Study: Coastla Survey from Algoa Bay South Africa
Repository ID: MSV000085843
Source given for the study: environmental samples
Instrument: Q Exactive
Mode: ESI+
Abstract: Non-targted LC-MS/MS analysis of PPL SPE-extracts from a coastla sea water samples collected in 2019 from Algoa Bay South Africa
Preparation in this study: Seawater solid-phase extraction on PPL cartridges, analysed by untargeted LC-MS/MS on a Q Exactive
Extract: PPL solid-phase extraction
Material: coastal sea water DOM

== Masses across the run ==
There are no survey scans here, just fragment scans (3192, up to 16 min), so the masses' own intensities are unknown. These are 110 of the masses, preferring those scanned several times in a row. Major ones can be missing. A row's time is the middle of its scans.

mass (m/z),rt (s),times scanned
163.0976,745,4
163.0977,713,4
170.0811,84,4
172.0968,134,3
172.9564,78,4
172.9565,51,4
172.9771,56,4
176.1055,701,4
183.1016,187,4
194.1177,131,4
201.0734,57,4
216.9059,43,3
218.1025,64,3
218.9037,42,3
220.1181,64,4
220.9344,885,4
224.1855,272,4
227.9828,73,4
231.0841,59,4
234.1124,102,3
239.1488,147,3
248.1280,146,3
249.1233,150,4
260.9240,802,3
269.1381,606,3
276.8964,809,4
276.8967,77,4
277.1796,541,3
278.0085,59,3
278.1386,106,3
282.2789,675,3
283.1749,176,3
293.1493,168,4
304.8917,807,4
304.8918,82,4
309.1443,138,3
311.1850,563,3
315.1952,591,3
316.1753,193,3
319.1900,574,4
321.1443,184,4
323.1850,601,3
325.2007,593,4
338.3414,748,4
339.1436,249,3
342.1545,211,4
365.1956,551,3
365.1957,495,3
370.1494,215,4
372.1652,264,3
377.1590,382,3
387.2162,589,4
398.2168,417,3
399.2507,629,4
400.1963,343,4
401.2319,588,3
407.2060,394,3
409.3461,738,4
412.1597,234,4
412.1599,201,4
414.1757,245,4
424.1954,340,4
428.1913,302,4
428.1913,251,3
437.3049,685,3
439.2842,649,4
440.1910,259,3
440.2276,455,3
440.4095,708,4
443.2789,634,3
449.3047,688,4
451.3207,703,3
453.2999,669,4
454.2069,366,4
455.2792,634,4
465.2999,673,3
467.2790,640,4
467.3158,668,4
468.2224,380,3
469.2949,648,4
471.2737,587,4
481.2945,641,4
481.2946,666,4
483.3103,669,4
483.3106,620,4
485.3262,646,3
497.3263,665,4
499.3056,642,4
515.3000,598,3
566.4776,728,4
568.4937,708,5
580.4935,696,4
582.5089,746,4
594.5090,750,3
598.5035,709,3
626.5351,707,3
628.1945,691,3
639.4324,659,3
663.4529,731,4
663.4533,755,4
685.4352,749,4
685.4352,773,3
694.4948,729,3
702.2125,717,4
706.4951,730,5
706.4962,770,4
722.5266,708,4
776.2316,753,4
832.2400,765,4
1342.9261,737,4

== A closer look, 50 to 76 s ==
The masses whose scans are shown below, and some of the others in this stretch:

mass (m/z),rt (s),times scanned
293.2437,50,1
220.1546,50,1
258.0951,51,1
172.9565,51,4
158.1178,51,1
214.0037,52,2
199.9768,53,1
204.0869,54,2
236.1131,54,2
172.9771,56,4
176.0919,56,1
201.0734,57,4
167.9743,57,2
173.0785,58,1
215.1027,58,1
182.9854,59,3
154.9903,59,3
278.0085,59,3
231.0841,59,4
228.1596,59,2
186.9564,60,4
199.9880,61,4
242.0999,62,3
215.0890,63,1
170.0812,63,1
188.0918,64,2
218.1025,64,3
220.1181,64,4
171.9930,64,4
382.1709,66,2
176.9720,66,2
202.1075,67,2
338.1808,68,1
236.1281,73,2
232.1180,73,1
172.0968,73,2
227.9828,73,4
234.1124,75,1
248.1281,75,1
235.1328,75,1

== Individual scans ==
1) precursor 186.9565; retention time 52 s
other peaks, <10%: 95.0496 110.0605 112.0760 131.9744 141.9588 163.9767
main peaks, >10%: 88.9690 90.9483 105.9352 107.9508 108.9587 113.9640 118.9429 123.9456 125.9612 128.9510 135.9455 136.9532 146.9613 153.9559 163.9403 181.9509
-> Reads as inorganic or metal-containing ion. Estimated probability 0.80.

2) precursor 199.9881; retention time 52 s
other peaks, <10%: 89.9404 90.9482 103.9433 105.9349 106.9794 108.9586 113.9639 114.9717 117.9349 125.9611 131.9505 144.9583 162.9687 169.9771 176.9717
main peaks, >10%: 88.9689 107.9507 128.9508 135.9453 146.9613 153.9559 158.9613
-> Reads as inorganic or metal-containing ion. Estimated probability 0.80.

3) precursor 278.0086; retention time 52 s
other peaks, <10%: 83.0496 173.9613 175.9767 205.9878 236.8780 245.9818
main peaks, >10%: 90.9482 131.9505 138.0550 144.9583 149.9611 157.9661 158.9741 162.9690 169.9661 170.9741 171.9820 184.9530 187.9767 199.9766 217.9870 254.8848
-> Reads as inorganic or metal-containing ion. Estimated probability 0.80.

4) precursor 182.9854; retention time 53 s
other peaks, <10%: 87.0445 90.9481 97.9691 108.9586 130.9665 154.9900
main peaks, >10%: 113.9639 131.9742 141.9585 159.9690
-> Reads as inorganic or metal-containing ion. Estimated probability 0.80.

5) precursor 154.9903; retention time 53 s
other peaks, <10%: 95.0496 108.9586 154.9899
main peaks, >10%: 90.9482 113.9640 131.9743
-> Reads as iron adduct ion (FeC4H7N2O+). Estimated probability 0.86.

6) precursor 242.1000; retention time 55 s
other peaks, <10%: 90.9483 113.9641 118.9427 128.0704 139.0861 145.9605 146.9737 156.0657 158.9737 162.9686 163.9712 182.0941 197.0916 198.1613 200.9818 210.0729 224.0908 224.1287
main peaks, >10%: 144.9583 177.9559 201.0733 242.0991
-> Ion formula C9H17NNaO5+; adduct and structure open. This ion alone may not settle the call.

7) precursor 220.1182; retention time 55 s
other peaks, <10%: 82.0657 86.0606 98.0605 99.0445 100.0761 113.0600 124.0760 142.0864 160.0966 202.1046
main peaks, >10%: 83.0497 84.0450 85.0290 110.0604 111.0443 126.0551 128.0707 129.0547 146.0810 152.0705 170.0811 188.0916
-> Ion C9H18NO5+, likely [M+H]+ of C9H17NO5; structure open. Estimated probability 0.99. Class: Organooxygen compounds.
Peak assignments: 82.0657 C5H8N+; 83.0497 C5H7O+; 84.0450 C4H6NO+; 85.0290 C4H5O2+; 86.0606 C4H8NO+; 98.0605 C5H8NO+; 99.0445 C5H7O2+; 100.0761 C5H10NO+; 110.0604 C6H8NO+; 111.0443 C6H7O2+; 113.0600 C6H9O2+; 124.0760 C7H10NO+; 126.0551 C6H8NO2+; 128.0707 C6H10NO2+ (C3H8O3 lost); 129.0547 C6H9O3+ (C3H9NO2 lost); 142.0864 C7H12NO2+ (C2H6O3 lost); 146.0810 C6H12NO3+ (C3H6O2 lost); 152.0705 C8H10NO2+; 160.0966 C7H14NO3+ (C2H4O2 lost); 170.0811 C8H12NO3+; 188.0916 C8H14NO4+ (CH4O lost)

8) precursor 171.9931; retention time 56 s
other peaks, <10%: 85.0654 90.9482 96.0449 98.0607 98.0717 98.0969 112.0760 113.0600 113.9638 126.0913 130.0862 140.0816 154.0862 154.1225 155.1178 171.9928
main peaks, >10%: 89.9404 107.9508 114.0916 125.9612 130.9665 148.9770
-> Reads as inorganic or metal-containing ion. Estimated probability 0.80.

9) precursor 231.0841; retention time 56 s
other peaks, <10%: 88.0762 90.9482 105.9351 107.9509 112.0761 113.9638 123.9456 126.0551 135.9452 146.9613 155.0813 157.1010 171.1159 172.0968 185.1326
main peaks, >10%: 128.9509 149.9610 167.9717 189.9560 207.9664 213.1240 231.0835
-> Best ion formula, uncertain: C8H16NaO6+. This spectrum alone may not be enough to confirm it.

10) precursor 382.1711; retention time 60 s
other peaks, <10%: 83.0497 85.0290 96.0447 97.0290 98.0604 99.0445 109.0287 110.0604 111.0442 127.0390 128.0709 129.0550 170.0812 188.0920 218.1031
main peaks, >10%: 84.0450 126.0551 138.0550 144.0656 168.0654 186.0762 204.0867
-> Ion C15H28NO10+, likely [M+H]+ of C15H27NO10; structure open. Estimated probability 0.99. Class: Organooxygen compounds.
Peak assignments: 83.0497 C5H7O+; 84.0450 C4H6NO+; 85.0290 C4H5O2+; 96.0447 C5H6NO+; 97.0290 C5H5O2+; 98.0604 C5H8NO+; 111.0442 C6H7O2+; 126.0551 C6H8NO2+; 127.0390 C6H7O3+; 138.0550 C7H8NO2+; 144.0656 C6H10NO3+; 168.0654 C8H10NO3+; 186.0762 C8H12NO4+; 204.0867 C8H14NO5+

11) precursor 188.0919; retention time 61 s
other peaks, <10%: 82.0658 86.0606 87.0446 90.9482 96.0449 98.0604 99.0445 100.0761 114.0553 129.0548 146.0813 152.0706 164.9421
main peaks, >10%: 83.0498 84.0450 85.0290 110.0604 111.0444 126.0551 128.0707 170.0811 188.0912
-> Ion formula C8H14NO4+; adduct and structure open. Estimated probability 1.00. Class: Organooxygen compounds. May be an in-source fragment.
Peak assignments: 82.0658 C5H8N+; 83.0498 C5H7O+; 84.0450 C4H6NO+; 85.0290 C4H5O2+; 86.0606 C4H8NO+; 87.0446 C4H7O2+; 98.0604 C5H8NO+ (C3H6O3 lost); 110.0604 C6H8NO+ (C2H6O3 lost); 111.0444 C6H7O2+ (C2H7NO2 lost); 126.0551 C6H8NO2+ (C2H6O2 lost); 128.0707 C6H10NO2+ (C2H4O2 lost); 129.0548 C6H9O3+ (C2H5NO lost); 146.0813 C6H12NO3+ (C2H2O lost); 152.0706 C8H10NO2+ (2 H2O lost); 170.0811 C8H12NO3+ (H2O lost); 188.0912 C8H14NO4+ precursor

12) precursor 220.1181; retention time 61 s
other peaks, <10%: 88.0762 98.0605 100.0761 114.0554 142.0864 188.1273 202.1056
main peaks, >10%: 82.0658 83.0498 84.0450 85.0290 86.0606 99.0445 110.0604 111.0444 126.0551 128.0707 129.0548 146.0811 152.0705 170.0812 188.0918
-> Ion C9H18NO5+, likely [M+H]+ of C9H17NO5; structure open. Estimated probability 0.99. Class: Organooxygen compounds.
Peak assignments: 82.0658 C5H8N+; 83.0498 C5H7O+; 84.0450 C4H6NO+; 85.0290 C4H5O2+; 86.0606 C4H8NO+; 88.0762 C4H10NO+; 98.0605 C5H8NO+; 99.0445 C5H7O2+; 110.0604 C6H8NO+; 111.0444 C6H7O2+; 114.0554 C5H8NO2+; 126.0551 C6H8NO2+; 128.0707 C6H10NO2+ (C3H8O3 lost); 129.0548 C6H9O3+ (C3H9NO2 lost); 142.0864 C7H12NO2+ (C2H6O3 lost); 146.0811 C6H12NO3+ (C3H6O2 lost); 152.0705 C8H10NO2+; 170.0812 C8H12NO3+; 188.0918 C8H14NO4+ (CH4O lost)

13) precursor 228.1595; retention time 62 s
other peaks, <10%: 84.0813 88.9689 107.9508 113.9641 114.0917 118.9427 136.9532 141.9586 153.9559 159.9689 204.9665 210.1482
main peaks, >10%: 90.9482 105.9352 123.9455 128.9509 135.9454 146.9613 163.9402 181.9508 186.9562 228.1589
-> Best ion formula, uncertain: C12H22NO3+. This spectrum alone may not be enough to confirm it. Some main peaks are unassigned, so the spectrum may be mixed.

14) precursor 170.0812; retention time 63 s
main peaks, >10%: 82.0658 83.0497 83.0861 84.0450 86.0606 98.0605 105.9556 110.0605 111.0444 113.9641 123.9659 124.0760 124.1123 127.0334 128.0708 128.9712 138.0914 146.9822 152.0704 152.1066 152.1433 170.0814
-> Ion formula C8H12NO3+; adduct and structure open. May be an in-source fragment. Estimated probability 1.00.
Peak assignments: 82.0658 C5H8N+ (C3H4O3 lost); 83.0497 C5H7O+ (C3H5NO2 lost); 83.0861 C6H11+ (C2HNO3 lost); 84.0450 C4H6NO+ (C4H6O2 lost); 86.0606 C4H8NO+ (C4H4O2 lost); 98.0605 C5H8NO+ (C3H4O2 lost); 110.0605 C6H8NO+ (C2H4O2 lost); 111.0444 C6H7O2+ (C2H5NO lost); 124.0760 C7H10NO+ (CH2O2 lost); 128.0708 C6H10NO2+ (C2H2O lost); 152.0704 C8H10NO2+ (H2O lost); 170.0814 C8H12NO3+ precursor

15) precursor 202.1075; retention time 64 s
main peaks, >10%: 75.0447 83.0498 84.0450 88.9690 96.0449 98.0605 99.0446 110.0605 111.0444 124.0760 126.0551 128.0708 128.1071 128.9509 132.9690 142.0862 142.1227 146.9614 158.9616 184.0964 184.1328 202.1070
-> Ion formula C9H16NO4+; adduct and structure open. Estimated probability 1.00.
Possible structures for C9H17NO5 [M+H-H2O]+ (probability): COC1OC(C)C(O)C(NC(C)=O)C1O, p=10%; something else, p=90%
Peak assignments: 75.0447 C3H7O2+; 83.0498 C5H7O+; 84.0450 C4H6NO+; 96.0449 C5H6NO+; 98.0605 C5H8NO+; 99.0446 C5H7O2+; 110.0605 C6H8NO+ (C3H8O3 lost); 111.0444 C6H7O2+ (C3H9NO2 lost); 124.0760 C7H10NO+ (C2H6O3 lost); 126.0551 C6H8NO2+ (C3H8O2 lost); 128.0708 C6H10NO2+ (C3H6O2 lost); 128.1071 C7H14NO+ (C2H2O3 lost); 142.0862 C7H12NO2+ (C2H4O2 lost); 184.0964 C9H14NO3+ (H2O lost); 202.1070 C9H16NO4+ precursor

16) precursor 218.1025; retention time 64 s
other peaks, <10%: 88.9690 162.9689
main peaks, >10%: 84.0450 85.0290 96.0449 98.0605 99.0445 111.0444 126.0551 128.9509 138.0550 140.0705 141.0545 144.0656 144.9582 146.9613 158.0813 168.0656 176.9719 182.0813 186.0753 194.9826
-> Ion formula C9H16NO5+; adduct and structure open. Estimated probability 1.00.
Peak assignments: 84.0450 C4H6NO+; 85.0290 C4H5O2+; 96.0449 C5H6NO+; 98.0605 C5H8NO+; 99.0445 C5H7O2+; 111.0444 C6H7O2+; 126.0551 C6H8NO2+ (C3H8O3 lost); 138.0550 C7H8NO2+; 140.0705 C7H10NO2+ (C2H6O3 lost); 141.0545 C7H9O3+ (C2H7NO2 lost); 144.0656 C6H10NO3+ (C3H6O2 lost); 158.0813 C7H12NO3+ (C2H4O2 lost); 168.0656 C8H10NO3+; 182.0813 C9H12NO3+ (2 H2O lost); 186.0753 C8H12NO4+ (CH4O lost)

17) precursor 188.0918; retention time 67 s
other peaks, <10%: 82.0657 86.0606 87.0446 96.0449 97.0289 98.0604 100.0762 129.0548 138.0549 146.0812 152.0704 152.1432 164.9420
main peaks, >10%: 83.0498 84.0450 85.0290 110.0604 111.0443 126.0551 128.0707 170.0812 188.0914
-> Ion formula C8H14NO4+; adduct and structure open. Estimated probability 1.00. Class: Organooxygen compounds. May be an in-source fragment.
Peak assignments: 82.0657 C5H8N+; 83.0498 C5H7O+; 84.0450 C4H6NO+; 85.0290 C4H5O2+; 86.0606 C4H8NO+; 87.0446 C4H7O2+; 96.0449 C5H6NO+ (C3H8O3 lost); 97.0289 C5H5O2+ (C3H9NO2 lost); 100.0762 C5H10NO+ (C3H4O3 lost); 110.0604 C6H8NO+ (C2H6O3 lost); 111.0443 C6H7O2+ (C2H7NO2 lost); 126.0551 C6H8NO2+ (C2H6O2 lost); 128.0707 C6H10NO2+ (C2H4O2 lost); 129.0548 C6H9O3+ (C2H5NO lost); 146.0812 C6H12NO3+ (C2H2O lost); 170.0812 C8H12NO3+ (H2O lost); 188.0914 C8H14NO4+ precursor

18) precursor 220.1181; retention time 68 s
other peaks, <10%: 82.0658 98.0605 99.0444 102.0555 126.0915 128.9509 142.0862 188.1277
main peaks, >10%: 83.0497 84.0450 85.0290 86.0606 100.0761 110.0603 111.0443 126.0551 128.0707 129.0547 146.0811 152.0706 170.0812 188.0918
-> Ion C9H18NO5+, likely [M+H]+ of C9H17NO5; structure open. Estimated probability 0.98. Class: Organooxygen compounds.
Peak assignments: 82.0658 C5H8N+; 83.0497 C5H7O+; 84.0450 C4H6NO+; 85.0290 C4H5O2+; 86.0606 C4H8NO+; 98.0605 C5H8NO+; 99.0444 C5H7O2+; 100.0761 C5H10NO+; 102.0555 C4H8NO2+; 110.0603 C6H8NO+; 111.0443 C6H7O2+; 126.0551 C6H8NO2+; 126.0915 C7H12NO+ (C2H6O4 lost); 128.0707 C6H10NO2+ (C3H8O3 lost); 129.0547 C6H9O3+ (C3H9NO2 lost); 142.0862 C7H12NO2+ (C2H6O3 lost); 146.0811 C6H12NO3+ (C3H6O2 lost); 152.0706 C8H10NO2+; 170.0812 C8H12NO3+; 188.0918 C8H14NO4+ (CH4O lost)

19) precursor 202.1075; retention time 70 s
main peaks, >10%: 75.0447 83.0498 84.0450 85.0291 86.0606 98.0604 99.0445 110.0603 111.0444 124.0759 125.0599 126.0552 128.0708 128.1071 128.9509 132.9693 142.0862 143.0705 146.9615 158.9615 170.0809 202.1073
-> Ion formula C9H16NO4+; adduct and structure open. Estimated probability 1.00.
Peak assignments: 75.0447 C3H7O2+; 83.0498 C5H7O+; 84.0450 C4H6NO+; 85.0291 C4H5O2+; 86.0606 C4H8NO+; 98.0604 C5H8NO+; 99.0445 C5H7O2+; 110.0603 C6H8NO+ (C3H8O3 lost); 111.0444 C6H7O2+ (C3H9NO2 lost); 124.0759 C7H10NO+ (C2H6O3 lost); 125.0599 C7H9O2+ (C2H7NO2 lost); 126.0552 C6H8NO2+ (C3H8O2 lost); 128.0708 C6H10NO2+ (C3H6O2 lost); 128.1071 C7H14NO+ (C2H2O3 lost); 142.0862 C7H12NO2+ (C2H4O2 lost); 143.0705 C7H11O3+ (C2H5NO lost); 170.0809 C8H12NO3+ (CH4O lost); 202.1073 C9H16NO4+ precursor

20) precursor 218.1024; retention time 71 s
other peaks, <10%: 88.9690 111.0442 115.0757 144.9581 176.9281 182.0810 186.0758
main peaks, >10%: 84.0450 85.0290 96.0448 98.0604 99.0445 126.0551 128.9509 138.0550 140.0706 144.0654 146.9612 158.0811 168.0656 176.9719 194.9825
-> Ion formula C9H16NO5+; adduct and structure open. Estimated probability 0.99.
Peak assignments: 84.0450 C4H6NO+; 85.0290 C4H5O2+; 96.0448 C5H6NO+; 98.0604 C5H8NO+; 99.0445 C5H7O2+; 111.0442 C6H7O2+; 115.0757 C6H11O2+; 126.0551 C6H8NO2+ (C3H8O3 lost); 138.0550 C7H8NO2+; 140.0706 C7H10NO2+ (C2H6O3 lost); 144.0654 C6H10NO3+ (C3H6O2 lost); 158.0811 C7H12NO3+ (C2H4O2 lost); 168.0656 C8H10NO3+; 182.0810 C9H12NO3+ (2 H2O lost); 186.0758 C8H12NO4+ (CH4O lost)

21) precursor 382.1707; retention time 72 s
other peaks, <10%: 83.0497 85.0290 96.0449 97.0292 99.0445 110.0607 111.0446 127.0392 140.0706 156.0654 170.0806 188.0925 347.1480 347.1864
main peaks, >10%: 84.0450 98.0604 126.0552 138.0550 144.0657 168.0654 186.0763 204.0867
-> Ion C15H28NO10+, likely [M+H]+ of C15H27NO10; structure open. Estimated probability 0.98. Class: Organooxygen compounds.
Peak assignments: 83.0497 C5H7O+; 84.0450 C4H6NO+; 85.0290 C4H5O2+; 96.0449 C5H6NO+; 97.0292 C5H5O2+; 98.0604 C5H8NO+; 110.0607 C6H8NO+; 111.0446 C6H7O2+; 126.0552 C6H8NO2+; 127.0392 C6H7O3+; 138.0550 C7H8NO2+; 140.0706 C7H10NO2+; 144.0657 C6H10NO3+; 168.0654 C8H10NO3+; 170.0806 C8H12NO3+; 186.0763 C8H12NO4+; 188.0925 C8H14NO4+; 204.0867 C8H14NO5+

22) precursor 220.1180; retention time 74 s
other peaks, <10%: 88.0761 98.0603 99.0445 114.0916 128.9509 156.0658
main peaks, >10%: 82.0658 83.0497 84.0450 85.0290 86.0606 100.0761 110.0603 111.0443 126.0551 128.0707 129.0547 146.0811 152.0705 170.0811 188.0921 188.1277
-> Ion C9H18NO5+, likely [M+H]+ of C9H17NO5; structure open. Estimated probability 0.98. Class: Organooxygen compounds.
Peak assignments: 82.0658 C5H8N+; 83.0497 C5H7O+; 84.0450 C4H6NO+; 85.0290 C4H5O2+; 86.0606 C4H8NO+; 88.0761 C4H10NO+; 98.0603 C5H8NO+; 99.0445 C5H7O2+; 100.0761 C5H10NO+; 110.0603 C6H8NO+; 111.0443 C6H7O2+; 114.0916 C6H12NO+; 126.0551 C6H8NO2+; 128.0707 C6H10NO2+ (C3H8O3 lost); 129.0547 C6H9O3+ (C3H9NO2 lost); 146.0811 C6H12NO3+ (C3H6O2 lost); 152.0705 C8H10NO2+; 156.0658 C7H10NO3+; 170.0811 C8H12NO3+; 188.0921 C8H14NO4+ (CH4O lost)

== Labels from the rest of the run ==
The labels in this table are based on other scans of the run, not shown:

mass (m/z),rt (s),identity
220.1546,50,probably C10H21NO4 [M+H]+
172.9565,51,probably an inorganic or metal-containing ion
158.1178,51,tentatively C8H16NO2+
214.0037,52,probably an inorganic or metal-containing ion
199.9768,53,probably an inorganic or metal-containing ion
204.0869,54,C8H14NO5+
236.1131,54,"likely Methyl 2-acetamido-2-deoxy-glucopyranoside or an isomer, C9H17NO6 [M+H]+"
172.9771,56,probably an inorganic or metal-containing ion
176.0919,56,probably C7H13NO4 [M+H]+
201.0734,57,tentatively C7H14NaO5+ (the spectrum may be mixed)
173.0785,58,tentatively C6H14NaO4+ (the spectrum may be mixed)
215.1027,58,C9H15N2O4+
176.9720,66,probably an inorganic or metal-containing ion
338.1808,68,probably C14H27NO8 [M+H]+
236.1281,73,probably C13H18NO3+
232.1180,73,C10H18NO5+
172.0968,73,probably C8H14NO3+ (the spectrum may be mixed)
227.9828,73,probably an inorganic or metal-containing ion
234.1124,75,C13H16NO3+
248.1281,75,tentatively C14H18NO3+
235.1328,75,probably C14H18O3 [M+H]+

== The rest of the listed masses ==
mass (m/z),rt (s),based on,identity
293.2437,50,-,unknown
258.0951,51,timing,probably [M+Na]+ of the molecule that gives 236.1131 (likely Methyl 2-acetamido-2-deoxy-glucopyranoside or an isomer)
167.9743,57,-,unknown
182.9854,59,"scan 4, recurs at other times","probably an inorganic or metal-containing ion (perhaps background, or a peak's tail)"
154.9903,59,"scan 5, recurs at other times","probably an iron adduct ion (perhaps background, or a peak's tail)"
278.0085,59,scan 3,probably an inorganic or metal-containing ion
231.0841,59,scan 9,tentatively C8H16NaO6+
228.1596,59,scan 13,tentatively C12H22NO3+ (the spectrum may be mixed)
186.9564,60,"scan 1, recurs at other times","probably an inorganic or metal-containing ion (perhaps background, or a peak's tail)"
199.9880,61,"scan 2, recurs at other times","probably an inorganic or metal-containing ion (perhaps background, or a peak's tail)"
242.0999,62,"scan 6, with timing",probably [M+Na]+ of the molecule that gives 220.1181 (C9H17NO5)
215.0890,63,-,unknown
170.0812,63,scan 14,C8H12NO3+
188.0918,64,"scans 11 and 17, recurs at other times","C8H14NO4+ (perhaps background, or a peak's tail)"
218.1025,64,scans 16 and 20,C9H16NO5+
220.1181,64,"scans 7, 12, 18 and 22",probably C9H17NO5 [M+H]+
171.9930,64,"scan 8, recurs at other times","probably an inorganic or metal-containing ion (perhaps background, or a peak's tail)"
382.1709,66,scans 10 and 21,probably C15H27NO10 [M+H]+
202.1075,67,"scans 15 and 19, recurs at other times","C9H16NO4+ (perhaps background, or a peak's tail)"

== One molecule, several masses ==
- At 54 s, 2 masses probably come from one molecule, likely Methyl 2-acetamido-2-deoxy-glucopyranoside or an isomer (C9H17NO6): 236.1131 [M+H]+ and 258.0951 [M+Na]+.
- At 64 s, 2 masses probably come from one molecule, C9H17NO5: 220.1181 [M+H]+ and 242.0999 [M+Na]+.